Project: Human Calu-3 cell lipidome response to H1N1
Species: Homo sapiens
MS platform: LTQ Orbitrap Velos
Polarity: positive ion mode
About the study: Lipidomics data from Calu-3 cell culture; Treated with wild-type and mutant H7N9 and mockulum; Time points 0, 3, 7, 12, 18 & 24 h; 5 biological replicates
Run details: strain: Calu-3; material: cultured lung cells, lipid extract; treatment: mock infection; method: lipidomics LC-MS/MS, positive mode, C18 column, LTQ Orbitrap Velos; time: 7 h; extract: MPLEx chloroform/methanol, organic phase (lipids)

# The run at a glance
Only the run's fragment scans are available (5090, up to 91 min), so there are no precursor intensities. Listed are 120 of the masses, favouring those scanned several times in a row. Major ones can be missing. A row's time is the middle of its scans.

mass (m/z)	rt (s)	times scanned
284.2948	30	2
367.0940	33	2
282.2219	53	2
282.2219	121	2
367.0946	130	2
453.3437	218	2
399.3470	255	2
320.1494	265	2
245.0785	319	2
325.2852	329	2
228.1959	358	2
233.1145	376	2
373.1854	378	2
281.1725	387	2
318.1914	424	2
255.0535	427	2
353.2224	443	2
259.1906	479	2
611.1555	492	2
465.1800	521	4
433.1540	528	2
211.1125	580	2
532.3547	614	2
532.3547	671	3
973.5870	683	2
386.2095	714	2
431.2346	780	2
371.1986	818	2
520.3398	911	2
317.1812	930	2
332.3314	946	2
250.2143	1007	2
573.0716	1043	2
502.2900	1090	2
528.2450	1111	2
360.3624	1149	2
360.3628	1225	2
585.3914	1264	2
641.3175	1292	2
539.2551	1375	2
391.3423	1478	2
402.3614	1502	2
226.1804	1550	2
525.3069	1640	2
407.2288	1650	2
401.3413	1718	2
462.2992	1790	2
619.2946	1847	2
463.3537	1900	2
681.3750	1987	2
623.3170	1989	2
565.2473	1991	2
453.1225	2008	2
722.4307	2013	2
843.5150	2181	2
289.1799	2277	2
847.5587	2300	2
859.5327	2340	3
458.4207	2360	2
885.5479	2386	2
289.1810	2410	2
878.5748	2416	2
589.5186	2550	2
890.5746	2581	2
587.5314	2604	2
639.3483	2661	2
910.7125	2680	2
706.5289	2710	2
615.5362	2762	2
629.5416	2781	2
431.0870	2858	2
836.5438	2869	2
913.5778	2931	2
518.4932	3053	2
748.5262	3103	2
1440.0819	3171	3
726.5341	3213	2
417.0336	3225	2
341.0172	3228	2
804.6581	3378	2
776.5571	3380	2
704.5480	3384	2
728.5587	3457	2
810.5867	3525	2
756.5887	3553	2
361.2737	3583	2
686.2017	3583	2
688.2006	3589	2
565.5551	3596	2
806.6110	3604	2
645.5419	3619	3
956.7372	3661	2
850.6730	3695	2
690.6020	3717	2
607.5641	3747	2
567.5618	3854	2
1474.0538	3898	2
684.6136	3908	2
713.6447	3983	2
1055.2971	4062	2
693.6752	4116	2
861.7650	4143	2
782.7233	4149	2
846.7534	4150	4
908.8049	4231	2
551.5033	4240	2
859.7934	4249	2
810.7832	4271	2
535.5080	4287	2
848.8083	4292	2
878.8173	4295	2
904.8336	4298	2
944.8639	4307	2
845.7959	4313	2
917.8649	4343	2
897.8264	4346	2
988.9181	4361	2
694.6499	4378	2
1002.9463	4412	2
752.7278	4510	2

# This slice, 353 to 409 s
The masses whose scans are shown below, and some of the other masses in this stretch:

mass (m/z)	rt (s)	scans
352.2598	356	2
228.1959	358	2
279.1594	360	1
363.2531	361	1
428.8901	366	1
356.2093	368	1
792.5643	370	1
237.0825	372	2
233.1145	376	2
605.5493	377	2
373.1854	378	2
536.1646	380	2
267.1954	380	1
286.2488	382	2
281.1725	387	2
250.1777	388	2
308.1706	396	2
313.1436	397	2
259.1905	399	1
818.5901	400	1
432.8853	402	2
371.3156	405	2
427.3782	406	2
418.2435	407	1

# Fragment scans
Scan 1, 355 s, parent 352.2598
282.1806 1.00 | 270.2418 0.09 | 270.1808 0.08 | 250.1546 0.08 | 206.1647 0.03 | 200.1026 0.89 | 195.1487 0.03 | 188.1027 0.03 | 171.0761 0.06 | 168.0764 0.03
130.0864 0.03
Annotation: Ion formula probably C19H34N3O3+.
Fragment ions:
171.0761 C7H11N2O3+
200.1026 C8H14N3O3+
250.1546 C13H20N3O2+
270.1808 C13H24N3O3+
270.2418 C16H32NO2+
282.1806 C14H24N3O3+

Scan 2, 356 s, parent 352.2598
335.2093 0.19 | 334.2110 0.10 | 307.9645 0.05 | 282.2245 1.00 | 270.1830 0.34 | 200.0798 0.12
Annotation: Ion formula probably C19H34N3O3+. This scan alone may not settle the call. Some main peaks are unassigned, so the spectrum may be mixed.

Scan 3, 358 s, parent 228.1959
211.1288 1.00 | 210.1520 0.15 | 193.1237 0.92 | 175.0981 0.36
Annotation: Ion formula probably C13H26NO2+. This scan alone may not settle the call. Some main peaks are unassigned, so the spectrum may be mixed.

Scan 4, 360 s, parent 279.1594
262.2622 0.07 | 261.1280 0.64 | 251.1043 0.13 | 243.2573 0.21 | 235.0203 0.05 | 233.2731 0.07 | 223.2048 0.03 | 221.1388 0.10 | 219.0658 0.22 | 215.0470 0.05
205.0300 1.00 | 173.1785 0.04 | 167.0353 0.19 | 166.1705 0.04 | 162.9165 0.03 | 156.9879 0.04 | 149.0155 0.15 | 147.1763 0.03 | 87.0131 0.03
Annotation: Composition C16H23O4+; not identified further. This scan alone may not settle the call. Some main peaks are unassigned, so the spectrum may be mixed.

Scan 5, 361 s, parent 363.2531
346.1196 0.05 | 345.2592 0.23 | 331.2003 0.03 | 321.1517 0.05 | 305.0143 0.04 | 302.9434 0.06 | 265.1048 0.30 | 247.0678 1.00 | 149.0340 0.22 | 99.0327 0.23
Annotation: Composition C22H35O4+; not identified further. This scan alone may not settle the call. Some main peaks are unassigned, so the spectrum may be mixed.

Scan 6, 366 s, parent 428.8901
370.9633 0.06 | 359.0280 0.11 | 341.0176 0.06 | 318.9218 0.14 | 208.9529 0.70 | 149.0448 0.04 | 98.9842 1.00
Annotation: Composition C9H16Cl6O4P+; not identified further.

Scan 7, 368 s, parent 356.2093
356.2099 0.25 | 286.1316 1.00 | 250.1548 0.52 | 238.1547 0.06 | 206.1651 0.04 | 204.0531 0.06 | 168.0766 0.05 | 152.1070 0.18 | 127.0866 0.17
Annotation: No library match. Formula: undetermined. Low-mass fragments fit 152.1070 C9H14NO+, 127.0866 C6H11N2O+.

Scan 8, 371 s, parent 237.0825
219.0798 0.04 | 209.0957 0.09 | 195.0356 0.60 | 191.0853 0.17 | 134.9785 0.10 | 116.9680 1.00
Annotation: Reads as inorganic or metal-containing ion. This scan alone may not settle the call.

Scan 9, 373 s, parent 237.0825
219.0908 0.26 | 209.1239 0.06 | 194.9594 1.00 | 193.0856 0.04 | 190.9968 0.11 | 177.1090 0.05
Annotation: Reads as inorganic or metal-containing ion. This scan alone may not settle the call.

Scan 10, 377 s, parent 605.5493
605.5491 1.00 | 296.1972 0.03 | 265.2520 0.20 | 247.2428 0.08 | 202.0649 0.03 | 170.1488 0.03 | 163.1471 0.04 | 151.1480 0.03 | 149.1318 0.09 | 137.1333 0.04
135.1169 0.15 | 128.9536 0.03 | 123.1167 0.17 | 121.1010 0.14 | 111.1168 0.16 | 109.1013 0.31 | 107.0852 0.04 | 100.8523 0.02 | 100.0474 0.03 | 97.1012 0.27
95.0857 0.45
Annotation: Ion C39H73O4+, likely [M+H-H2O]+ of C39H74O5; structure open. Likely class: Glycerolipids.
Fragment ions:
95.0857 C7H11+
97.1012 C7H13+
107.0852 C8H11+
109.1013 C8H13+
111.1168 C8H15+
121.1010 C9H13+
123.1167 C9H15+
135.1169 C10H15+
137.1333 C10H17+
149.1318 C11H17+
151.1480 C11H19+
163.1471 C12H19+
247.2428 C18H31+
265.2520 C18H33O+
605.5491 precursor

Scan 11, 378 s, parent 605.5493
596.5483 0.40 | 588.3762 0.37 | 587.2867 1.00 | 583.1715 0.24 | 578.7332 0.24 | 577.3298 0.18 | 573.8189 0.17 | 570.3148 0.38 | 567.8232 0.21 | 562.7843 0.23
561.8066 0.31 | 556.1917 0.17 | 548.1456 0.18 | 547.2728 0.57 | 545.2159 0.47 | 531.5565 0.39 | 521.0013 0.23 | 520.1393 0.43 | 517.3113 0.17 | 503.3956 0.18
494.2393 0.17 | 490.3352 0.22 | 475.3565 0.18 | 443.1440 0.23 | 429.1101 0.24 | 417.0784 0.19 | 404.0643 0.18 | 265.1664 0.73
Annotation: Composition C39H73O4+; not identified further. This scan alone may not settle the call.

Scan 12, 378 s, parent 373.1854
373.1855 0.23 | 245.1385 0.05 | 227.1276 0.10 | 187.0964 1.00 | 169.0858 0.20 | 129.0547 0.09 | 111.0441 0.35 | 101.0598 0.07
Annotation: Composition C18H29O8+; not identified further.
Fragment ions:
101.0598 C5H9O2+
111.0441 C6H7O2+
129.0547 C6H9O3+
169.0858 C9H13O3+
187.0964 C9H15O4+
227.1276 C12H19O4+
245.1385 C12H21O5+
373.1855 precursor

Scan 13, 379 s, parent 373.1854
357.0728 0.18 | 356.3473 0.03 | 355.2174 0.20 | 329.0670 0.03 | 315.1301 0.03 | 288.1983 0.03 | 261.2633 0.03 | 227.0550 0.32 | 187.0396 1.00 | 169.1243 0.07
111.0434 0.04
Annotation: Composition C18H29O8+; not identified further. This scan alone may not settle the call.
Possible structures (probability):
CC1COC(=O)CCCCC(=O)OC(C)COC(=O)CCCCC(=O)O1 as [M+H]+ (in silico) 9%
CC(COC(=O)CCCCC(=O)O)OCC(C)OC(=O)CCCCC(=O)O as [M+H-H2O]+ 5%
O=C1CCCCC(=O)OCCCOC(=O)CCCCC(=O)OCCCO1 as [M+H]+ (in silico) 3%
something else 83%
Fragment ions:
187.0396 C11H7O3+
227.0550 C10H11O6+

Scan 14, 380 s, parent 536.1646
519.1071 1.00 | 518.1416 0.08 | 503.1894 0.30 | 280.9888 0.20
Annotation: Reads as siloxane background ion. This scan alone may not settle the call.

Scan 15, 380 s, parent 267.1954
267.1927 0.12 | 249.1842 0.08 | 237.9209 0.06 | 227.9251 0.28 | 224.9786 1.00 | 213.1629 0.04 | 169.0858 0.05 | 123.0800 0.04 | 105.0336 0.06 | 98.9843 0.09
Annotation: Ion formula probably C16H27O3+. Some main peaks are unassigned, so the spectrum may be mixed.

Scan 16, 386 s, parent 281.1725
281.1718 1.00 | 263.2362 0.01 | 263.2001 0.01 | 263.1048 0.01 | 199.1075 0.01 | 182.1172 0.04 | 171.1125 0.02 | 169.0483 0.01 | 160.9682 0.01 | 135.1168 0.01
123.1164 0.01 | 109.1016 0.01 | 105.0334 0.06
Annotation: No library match. Formula: undetermined. Low-mass fragments fit 123.1164 C9H15+, 109.1016 C8H13+.

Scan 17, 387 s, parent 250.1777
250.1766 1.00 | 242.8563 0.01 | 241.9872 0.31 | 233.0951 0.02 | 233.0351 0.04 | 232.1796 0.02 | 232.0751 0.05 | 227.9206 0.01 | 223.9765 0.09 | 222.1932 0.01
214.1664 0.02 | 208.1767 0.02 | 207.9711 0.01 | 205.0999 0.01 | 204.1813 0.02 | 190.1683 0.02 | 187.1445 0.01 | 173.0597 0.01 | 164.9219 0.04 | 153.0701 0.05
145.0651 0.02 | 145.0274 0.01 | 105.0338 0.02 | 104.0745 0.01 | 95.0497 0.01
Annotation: Composition C13H25NNaO2+; not identified further. Another ion of the same compound would help confirm this.

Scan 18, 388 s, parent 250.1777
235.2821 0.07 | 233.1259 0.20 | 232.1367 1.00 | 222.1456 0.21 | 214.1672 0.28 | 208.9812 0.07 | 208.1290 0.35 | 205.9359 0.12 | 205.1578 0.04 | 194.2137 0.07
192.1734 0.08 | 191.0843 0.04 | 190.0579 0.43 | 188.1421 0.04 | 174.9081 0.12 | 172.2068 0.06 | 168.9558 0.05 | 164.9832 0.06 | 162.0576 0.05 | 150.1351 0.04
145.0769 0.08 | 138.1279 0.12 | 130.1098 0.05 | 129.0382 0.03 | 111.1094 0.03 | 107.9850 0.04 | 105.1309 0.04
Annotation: Composition C13H25NNaO2+; not identified further. Another ion of the same compound would help confirm this. Some main peaks are unassigned, so the spectrum may be mixed.

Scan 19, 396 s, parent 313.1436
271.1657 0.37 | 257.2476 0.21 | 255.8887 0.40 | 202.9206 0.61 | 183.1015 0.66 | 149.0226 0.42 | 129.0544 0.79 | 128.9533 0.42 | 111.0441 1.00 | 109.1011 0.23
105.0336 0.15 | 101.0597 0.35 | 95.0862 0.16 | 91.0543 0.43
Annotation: Ion C19H21O4+, likely [M+H]+ of C19H20O4; structure open. This scan alone may not settle the call.
Fragment ions:
91.0543 C7H7+
95.0862 C7H11+
101.0597 C5H9O2+
105.0336 C7H5O+
109.1011 C8H13+
111.0441 C6H7O2+
129.0544 C6H9O3+
149.0226 C8H5O3+
183.1015 C10H15O3+

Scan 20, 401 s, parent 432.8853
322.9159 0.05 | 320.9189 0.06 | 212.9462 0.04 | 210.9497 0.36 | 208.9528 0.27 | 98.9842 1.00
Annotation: Reads as inorganic or metal-containing ion.

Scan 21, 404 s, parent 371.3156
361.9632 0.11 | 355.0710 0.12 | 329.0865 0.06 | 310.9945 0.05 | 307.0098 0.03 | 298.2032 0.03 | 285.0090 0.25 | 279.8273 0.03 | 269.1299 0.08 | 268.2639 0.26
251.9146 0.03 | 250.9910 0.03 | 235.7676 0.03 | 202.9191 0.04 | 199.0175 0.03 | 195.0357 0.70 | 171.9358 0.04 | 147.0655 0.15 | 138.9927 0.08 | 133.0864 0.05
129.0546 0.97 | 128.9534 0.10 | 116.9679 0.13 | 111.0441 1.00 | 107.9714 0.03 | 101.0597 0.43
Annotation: Tentatively Di(2-ethylhexyl) adipate, CCCCC(CC)COC(=O)CCCCC(=O)OCC(CC)CCCC or a related isomer (C22H42O4, [M+H]+).
Possible structures for C22H42O4 [M+H]+ (probability):
Di(2-ethylhexyl) adipate, CCCCC(CC)COC(=O)CCCCC(=O)OCC(CC)CCCC 38%
Dioctyl adipate, CCCCCCCCOC(=O)CCCCC(=O)OCCCCCCCC 5%
something else 57%
Fragment ions:
101.0597 C5H9O2+
111.0441 C6H7O2+
129.0546 C6H9O3+
147.0655 C6H11O4+

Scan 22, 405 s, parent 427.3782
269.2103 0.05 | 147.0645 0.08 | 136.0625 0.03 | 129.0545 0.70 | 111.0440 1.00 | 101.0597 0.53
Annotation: Ion C26H51O4+, likely [M+H]+ of C26H50O4; structure open. Likely class: Fatty Acyls.
Possible structures for C26H50O4 [M+H]+ (probability):
bis(8-methylnonyl) hexanedioate, CC(C)CCCCCCCOC(=O)CCCCC(=O)OCCCCCCCC(C)C 21%
didecyl hexanedioate, CCCCCCCCCCOC(=O)CCCCC(=O)OCCCCCCCCCC 8%
bis(5-methyl-2-propan-2-ylhexyl) hexanedioate, CC(C)CCC(COC(=O)CCCCC(=O)OCC(CCC(C)C)C(C)C)C(C)C 3%
something else 68%
Fragment ions:
101.0597 C5H9O2+
111.0440 C6H7O2+
129.0545 C6H9O3+
147.0645 C6H11O4+
269.2103 C16H29O3+

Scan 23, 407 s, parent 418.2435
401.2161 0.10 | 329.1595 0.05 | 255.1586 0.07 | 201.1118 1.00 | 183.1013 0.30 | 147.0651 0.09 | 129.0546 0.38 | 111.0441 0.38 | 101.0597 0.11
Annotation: [M+NH4]+ of C20H32O8. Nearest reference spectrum (AA-BD)2 cylic, O=C1CCCCC(=O)OCCCCOC(=O)CCCCC(=O)OCCCCO1; the fit is partial, so an isomer is as likely.
Fragment ions:
101.0597 C5H9O2+
111.0441 C6H7O2+
129.0546 C6H9O3+
147.0651 C6H11O4+
183.1013 C10H15O3+
201.1118 C10H17O4+
255.1586 C14H23O4+
401.2161 C20H33O8+

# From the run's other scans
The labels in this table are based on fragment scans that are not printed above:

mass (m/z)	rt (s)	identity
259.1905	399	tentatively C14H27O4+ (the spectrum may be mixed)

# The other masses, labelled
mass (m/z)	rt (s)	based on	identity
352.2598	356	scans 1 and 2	tentatively C19H34N3O3+
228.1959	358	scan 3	tentatively C13H26NO2+ (the spectrum may be mixed)
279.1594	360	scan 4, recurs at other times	probably C16H23O4+ (the spectrum may be mixed) (perhaps background, or a peak's tail)
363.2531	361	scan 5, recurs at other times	probably C22H35O4+ (the spectrum may be mixed) (perhaps background, or a peak's tail)
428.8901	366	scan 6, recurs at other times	probably C9H16Cl6O4P+ (perhaps background, or a peak's tail)
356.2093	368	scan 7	not assigned
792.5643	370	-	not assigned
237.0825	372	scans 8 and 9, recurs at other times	probably an inorganic or metal-containing ion (perhaps background, or a peak's tail)
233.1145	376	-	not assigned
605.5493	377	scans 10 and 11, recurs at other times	probably C39H74O5 [M+H-H2O]+ (perhaps background, or a peak's tail)
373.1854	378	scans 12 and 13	C18H29O8+
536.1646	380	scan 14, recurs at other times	probably a siloxane background ion (perhaps background, or a peak's tail)
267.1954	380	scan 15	tentatively C16H27O3+ (the spectrum may be mixed)
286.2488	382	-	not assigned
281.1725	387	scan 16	not assigned
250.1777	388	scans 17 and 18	probably C13H25NNaO2+
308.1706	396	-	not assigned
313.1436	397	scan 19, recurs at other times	probably C19H20O4 [M+H]+ (perhaps background, or a peak's tail)
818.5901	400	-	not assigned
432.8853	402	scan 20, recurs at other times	probably an inorganic or metal-containing ion (perhaps background, or a peak's tail)
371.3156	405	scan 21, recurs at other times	tentatively Di(2-ethylhexyl) adipate or an isomer, C22H42O4 [M+H]+, usually a lab contaminant (perhaps background, or a peak's tail)
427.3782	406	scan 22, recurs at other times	probably C26H50O4 [M+H]+ (perhaps background, or a peak's tail)
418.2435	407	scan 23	tentatively (AA-BD)2 cylic or an isomer, C20H32O8 [M+NH4]+, usually a lab contaminant